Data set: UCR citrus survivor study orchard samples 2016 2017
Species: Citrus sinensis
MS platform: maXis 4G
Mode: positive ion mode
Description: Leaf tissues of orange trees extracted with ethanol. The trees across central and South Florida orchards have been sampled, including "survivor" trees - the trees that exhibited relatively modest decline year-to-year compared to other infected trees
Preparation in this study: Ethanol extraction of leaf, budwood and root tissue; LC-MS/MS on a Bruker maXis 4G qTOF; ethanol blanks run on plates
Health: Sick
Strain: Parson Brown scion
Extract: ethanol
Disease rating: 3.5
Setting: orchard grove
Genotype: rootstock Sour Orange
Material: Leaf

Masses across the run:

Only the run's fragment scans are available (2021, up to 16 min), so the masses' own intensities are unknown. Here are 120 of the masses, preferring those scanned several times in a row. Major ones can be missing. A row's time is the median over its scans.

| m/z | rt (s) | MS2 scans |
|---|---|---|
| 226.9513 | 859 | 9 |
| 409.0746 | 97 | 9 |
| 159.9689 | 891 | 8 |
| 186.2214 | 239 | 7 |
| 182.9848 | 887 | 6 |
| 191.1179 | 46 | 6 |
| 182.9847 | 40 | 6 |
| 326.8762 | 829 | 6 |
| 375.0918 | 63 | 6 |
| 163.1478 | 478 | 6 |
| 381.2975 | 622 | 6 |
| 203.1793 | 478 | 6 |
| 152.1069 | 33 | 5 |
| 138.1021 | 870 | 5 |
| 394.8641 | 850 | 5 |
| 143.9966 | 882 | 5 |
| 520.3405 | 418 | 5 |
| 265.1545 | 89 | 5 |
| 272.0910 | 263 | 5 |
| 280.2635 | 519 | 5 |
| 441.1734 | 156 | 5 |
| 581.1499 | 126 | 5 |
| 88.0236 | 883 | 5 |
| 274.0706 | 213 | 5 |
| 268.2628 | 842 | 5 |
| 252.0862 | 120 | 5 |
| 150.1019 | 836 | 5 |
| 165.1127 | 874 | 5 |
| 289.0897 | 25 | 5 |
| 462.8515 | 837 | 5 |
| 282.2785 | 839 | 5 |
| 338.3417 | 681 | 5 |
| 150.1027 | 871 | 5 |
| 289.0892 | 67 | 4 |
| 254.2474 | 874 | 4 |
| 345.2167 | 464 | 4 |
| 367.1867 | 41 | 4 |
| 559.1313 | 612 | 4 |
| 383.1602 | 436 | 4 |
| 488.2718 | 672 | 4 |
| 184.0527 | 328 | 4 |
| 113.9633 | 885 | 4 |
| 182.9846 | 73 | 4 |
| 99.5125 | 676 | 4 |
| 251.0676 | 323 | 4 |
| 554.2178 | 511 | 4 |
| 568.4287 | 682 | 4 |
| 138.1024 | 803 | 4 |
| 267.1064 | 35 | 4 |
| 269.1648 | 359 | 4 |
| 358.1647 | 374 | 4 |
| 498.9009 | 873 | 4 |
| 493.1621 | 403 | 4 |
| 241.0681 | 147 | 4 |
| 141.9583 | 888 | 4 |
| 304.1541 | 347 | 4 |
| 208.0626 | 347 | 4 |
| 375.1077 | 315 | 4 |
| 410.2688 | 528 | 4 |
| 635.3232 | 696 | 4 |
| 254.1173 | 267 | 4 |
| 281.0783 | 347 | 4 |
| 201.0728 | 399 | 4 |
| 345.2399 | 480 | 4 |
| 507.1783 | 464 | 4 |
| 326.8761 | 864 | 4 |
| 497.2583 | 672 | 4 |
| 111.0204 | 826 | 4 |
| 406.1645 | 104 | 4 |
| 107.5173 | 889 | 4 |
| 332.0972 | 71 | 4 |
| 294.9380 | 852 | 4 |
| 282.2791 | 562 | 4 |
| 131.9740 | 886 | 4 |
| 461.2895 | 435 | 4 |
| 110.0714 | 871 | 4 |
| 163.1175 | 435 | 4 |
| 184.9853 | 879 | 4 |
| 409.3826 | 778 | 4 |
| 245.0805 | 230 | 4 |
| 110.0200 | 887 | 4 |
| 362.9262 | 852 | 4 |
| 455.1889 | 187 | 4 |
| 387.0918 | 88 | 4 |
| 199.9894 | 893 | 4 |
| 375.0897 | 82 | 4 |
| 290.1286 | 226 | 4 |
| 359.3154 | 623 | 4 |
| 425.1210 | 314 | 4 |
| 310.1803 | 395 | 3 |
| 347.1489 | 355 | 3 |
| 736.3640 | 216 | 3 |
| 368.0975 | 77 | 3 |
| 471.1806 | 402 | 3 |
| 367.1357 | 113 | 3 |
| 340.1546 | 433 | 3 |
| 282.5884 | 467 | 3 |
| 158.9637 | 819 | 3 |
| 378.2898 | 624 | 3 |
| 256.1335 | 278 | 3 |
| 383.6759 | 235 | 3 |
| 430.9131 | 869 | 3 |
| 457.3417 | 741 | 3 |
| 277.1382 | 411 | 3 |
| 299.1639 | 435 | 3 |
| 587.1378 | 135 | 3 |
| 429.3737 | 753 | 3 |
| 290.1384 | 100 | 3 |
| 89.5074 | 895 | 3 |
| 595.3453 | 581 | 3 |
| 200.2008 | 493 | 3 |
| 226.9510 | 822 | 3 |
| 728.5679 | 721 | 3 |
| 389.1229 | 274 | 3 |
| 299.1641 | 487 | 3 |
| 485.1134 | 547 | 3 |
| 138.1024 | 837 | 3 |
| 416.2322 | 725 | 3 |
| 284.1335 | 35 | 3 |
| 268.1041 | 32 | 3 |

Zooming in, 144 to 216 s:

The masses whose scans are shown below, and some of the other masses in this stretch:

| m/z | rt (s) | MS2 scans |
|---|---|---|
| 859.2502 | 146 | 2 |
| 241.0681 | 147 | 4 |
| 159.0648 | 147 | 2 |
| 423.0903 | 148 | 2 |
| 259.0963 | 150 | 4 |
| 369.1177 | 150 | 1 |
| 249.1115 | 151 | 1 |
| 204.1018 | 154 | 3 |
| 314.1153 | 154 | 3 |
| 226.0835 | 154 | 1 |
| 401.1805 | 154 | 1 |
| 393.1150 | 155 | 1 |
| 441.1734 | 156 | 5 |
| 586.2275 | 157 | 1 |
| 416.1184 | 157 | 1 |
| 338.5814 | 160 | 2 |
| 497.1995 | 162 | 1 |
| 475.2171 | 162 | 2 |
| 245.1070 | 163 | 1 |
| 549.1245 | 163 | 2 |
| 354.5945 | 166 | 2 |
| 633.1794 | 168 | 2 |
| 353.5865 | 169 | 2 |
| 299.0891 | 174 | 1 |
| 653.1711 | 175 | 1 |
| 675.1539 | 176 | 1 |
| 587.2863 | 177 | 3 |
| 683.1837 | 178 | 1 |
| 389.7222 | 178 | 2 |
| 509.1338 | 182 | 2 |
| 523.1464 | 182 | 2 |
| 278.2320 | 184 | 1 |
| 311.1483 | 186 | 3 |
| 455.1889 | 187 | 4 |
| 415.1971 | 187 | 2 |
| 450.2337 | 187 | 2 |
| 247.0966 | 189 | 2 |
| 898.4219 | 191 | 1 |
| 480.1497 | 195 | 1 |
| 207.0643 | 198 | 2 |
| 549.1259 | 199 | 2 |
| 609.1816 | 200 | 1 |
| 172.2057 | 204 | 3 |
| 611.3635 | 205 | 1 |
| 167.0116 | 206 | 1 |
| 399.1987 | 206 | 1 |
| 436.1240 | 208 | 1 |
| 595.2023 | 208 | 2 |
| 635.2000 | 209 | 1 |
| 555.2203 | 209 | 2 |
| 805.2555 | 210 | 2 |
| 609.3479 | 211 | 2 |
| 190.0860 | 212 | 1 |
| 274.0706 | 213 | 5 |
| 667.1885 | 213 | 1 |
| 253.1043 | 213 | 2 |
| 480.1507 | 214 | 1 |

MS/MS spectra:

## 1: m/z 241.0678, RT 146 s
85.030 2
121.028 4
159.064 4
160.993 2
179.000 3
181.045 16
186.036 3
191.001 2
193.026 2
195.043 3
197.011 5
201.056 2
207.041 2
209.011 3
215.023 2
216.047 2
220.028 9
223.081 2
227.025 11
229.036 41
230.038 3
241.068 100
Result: Ion formula C9H14NaO6+; adduct and structure open. A better scan would help confirm this.

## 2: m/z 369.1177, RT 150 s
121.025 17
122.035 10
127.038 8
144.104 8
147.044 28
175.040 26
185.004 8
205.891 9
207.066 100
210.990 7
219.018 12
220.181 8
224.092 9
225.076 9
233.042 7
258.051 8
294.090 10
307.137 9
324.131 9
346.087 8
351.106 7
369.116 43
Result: Ion formula C17H21O9+; adduct and structure open.

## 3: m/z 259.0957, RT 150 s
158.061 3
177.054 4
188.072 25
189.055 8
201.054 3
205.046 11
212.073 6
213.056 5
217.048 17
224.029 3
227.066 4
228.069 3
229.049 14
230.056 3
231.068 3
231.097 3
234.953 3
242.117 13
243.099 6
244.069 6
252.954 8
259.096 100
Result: Neutral losses: C3H6 to 217.048. Ion formula C15H15O4+; adduct and structure open. A better scan would help confirm this.

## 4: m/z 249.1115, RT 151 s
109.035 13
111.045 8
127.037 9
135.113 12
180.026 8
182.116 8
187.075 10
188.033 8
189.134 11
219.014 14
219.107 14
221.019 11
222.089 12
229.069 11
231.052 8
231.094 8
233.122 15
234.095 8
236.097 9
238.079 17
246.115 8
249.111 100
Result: Ion formula C14H17O4+; adduct and structure open. A better scan would help confirm this.

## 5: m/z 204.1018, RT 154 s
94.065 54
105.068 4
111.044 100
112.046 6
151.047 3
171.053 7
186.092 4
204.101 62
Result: Ion C12H14NO2+, likely [M+H]+ of C12H13NO2; structure open. A better scan would help confirm this. (p = 0.83)

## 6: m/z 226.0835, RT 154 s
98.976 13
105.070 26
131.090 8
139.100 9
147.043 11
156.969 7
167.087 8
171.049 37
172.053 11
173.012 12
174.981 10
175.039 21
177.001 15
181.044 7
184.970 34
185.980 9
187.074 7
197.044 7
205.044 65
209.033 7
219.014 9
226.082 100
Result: Elutes with scan 5, and together they fit one molecule, C12H13NO2, as [M+H]+ there and [M+Na]+ here. So this ion is probably C12H13NNaO2+.

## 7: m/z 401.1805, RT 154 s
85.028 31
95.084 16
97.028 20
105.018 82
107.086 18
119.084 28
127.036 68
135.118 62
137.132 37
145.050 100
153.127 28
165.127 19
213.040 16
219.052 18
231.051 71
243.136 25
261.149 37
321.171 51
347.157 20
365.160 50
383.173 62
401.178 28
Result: Neutral losses: 2 H2O to 365.160. Best ion formula, uncertain: C19H29O9+. A better scan would help confirm this.

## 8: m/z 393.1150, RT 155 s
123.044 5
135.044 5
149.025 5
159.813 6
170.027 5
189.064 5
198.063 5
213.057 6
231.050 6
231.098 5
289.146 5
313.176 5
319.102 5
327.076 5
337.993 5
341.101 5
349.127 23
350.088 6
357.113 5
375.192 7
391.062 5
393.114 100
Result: Best ion formula, uncertain: C17H22NaO9+. This ion alone may not settle the call.

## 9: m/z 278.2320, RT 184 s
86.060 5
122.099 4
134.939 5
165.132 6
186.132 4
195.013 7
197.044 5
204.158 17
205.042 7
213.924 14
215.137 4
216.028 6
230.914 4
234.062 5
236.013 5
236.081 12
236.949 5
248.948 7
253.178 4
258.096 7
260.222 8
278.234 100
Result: Neutral losses: H2O to 260.222. Formula: undetermined. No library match.

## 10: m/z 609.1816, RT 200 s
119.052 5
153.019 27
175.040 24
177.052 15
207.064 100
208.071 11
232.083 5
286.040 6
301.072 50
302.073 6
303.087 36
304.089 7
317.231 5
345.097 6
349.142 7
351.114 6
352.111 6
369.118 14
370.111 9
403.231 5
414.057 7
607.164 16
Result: Ion formula C28H33O15+; adduct and structure open.

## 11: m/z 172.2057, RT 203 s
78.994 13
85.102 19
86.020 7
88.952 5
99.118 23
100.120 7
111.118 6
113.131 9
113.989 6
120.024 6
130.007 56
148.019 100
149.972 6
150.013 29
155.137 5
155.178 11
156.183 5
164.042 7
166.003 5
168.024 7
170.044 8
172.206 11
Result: Best ion formula, uncertain: C11H26N+. Much of the strong signal is not assigned to this ion.

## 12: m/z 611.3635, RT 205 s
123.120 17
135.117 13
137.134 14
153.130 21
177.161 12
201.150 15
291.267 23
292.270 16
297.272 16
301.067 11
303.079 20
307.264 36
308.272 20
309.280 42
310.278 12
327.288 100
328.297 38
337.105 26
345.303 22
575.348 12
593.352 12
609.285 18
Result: Neutral losses: H2O to 593.352. By mass alone: 135.117 C10H15+. Formula: undetermined. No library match.

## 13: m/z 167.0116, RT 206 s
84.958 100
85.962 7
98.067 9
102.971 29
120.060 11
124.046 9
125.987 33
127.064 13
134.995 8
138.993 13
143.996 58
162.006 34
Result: Reads as inorganic or metal-containing ion. (p = 0.80)

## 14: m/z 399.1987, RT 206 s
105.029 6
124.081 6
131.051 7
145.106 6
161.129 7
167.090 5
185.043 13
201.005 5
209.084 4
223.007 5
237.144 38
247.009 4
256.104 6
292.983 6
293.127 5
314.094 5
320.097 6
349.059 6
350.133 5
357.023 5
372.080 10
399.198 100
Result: Best ion formula, uncertain: C18H32NaO8+.

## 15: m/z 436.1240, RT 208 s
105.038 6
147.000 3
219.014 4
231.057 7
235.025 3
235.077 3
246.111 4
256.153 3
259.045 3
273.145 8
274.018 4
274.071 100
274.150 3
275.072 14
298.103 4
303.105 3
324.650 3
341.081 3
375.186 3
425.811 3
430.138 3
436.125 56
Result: Neutral losses: C6H10O5 to 274.071. Ion C20H22NO10+, likely [M+H]+ of C20H21NO10; structure open. A better scan would help confirm this. (p = 0.83)

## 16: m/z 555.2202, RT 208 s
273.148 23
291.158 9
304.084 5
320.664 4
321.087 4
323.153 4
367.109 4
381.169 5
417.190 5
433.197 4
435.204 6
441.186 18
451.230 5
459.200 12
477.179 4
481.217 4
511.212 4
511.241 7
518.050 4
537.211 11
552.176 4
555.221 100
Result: Best ion formula, uncertain: C28H36NaO10+. A better scan would help confirm this.

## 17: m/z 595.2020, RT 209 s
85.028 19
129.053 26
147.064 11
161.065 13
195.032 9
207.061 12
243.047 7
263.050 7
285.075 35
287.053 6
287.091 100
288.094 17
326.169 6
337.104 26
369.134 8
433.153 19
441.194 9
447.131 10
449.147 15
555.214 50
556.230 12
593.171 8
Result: Ion formula C28H35O14+; adduct and structure open.

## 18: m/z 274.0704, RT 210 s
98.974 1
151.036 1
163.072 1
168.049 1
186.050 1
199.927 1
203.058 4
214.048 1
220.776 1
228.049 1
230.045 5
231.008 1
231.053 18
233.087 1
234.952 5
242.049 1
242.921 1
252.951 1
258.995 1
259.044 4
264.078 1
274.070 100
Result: Ion C14H12NO5+, likely [M+H]+ of C14H11NO5; structure open. (p = 0.82)

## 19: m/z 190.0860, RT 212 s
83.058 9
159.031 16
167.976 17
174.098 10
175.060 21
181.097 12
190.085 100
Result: Best ion formula, uncertain: C11H12NO2+.

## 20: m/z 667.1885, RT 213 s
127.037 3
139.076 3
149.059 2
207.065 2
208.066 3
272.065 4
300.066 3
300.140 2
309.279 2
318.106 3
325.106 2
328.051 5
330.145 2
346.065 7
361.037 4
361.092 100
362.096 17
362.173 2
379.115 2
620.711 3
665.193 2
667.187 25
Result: Ion C30H35O17+, likely [M+H]+ of C30H34O17; structure open. A better scan would help confirm this. (p = 0.76).
Chance of each structure for C30H34O17 [M+H]+: Sudachiin B, COc1cc(-c2cc(=O)c3c(O)c(OC)c(O)c(OC)c3o2)ccc1OC1OC(COC(=O)CC(C)(O)COC=O)C(O)C(O)C1O (0.06); COc1cc(-c2cc(=O)c3c(O)c(OC)c(OC(=O)CC(C)(O)CC(=O)O)c(OC)c3o2)ccc1OC1OC(CO)C(O)C(O)C1O (0.06); Sudachiin C, COc1cc(-c2cc(=O)c3c(O)c(OC)c(OC4OC(COC(=O)CC(C)(O)COC=O)C(O)C(O)C4O)c(OC)c3o2)ccc1O (0.04); COc1cc(-c2cc(=O)c3c(O)c(OC)c(OC4OC(COC(=O)CC(C)(O)CC(=O)O)C(O)C(O)C4O)c(OC)c3o2)ccc1O (0.03); none of these (0.81)

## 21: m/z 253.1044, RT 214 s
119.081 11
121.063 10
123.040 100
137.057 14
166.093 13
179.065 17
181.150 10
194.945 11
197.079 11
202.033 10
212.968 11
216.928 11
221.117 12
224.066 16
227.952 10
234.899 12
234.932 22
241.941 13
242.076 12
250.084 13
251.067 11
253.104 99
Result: Best ion formula, uncertain: C11H18NaO5+. The call may need more than this one scan.

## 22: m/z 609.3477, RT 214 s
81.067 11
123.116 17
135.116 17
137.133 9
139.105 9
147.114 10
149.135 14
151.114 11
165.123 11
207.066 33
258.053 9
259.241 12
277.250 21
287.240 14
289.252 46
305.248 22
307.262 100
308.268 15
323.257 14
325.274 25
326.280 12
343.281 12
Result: By mass alone: 165.123 C6H17N2O3+, 123.116 C9H15+. Formula: undetermined. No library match.

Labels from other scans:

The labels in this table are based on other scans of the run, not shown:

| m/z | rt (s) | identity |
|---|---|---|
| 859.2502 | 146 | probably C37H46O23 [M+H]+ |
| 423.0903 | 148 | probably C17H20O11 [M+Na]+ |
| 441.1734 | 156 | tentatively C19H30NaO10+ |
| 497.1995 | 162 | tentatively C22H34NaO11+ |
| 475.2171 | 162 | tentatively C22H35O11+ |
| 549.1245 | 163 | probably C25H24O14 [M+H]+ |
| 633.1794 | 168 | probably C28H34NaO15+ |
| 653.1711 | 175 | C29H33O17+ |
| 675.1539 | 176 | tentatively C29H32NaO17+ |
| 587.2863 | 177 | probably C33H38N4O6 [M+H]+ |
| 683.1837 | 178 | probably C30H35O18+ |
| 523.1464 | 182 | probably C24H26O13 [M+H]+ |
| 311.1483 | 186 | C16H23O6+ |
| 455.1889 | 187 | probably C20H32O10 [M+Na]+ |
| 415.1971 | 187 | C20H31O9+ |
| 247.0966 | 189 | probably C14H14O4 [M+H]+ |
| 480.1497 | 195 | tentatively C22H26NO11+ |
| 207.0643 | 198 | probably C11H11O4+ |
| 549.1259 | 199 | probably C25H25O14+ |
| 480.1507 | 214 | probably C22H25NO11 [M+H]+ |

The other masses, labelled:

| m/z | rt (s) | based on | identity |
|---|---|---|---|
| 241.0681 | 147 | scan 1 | probably C9H14NaO6+ |
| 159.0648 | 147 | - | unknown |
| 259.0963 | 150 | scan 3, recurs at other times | probably C15H15O4+ (perhaps background, or a peak's tail) |
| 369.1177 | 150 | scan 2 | probably C17H21O9+ |
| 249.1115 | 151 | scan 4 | probably C14H17O4+ |
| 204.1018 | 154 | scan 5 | probably C12H13NO2 [M+H]+ |
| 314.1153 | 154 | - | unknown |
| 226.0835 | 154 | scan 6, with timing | probably [M+Na]+ of the molecule that gives 204.1018 (C12H13NO2) |
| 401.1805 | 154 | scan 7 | tentatively C19H29O9+ |
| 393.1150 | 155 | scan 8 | tentatively C17H22NaO9+ |
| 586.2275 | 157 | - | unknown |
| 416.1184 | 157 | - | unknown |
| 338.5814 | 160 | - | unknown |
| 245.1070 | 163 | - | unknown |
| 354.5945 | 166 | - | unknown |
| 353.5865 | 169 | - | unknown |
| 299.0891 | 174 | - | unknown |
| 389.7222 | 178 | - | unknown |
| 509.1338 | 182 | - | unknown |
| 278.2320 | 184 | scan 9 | unknown |
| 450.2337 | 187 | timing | probably [M+NH4]+ of the molecule that gives 455.1889 (C20H32O10) |
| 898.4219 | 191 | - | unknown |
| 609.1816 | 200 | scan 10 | probably C28H33O15+ |
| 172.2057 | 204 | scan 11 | tentatively C11H26N+ (the spectrum may be mixed) |
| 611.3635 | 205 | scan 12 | unknown |
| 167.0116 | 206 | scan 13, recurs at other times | probably an inorganic or metal-containing ion (perhaps background, or a peak's tail) |
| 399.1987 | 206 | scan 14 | tentatively C18H32NaO8+ |
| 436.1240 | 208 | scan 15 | probably C20H21NO10 [M+H]+ |
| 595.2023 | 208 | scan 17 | probably C28H35O14+ |
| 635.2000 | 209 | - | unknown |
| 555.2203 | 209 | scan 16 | tentatively C28H36NaO10+ |
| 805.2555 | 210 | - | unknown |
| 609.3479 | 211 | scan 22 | unknown |
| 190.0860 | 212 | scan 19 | tentatively C11H12NO2+ |
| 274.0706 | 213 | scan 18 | probably C14H11NO5 [M+H]+ |
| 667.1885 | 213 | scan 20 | probably C30H34O17 [M+H]+ |
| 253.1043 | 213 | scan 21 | tentatively C11H18NaO5+ |

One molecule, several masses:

- At 154 s, 2 masses probably come from one molecule, C12H13NO2: 204.1018 [M+H]+ and 226.0835 [M+Na]+.
- At 187 s, 2 masses probably come from one molecule, C20H32O10: 455.1889 [M+Na]+ and 450.2337 [M+NH4]+.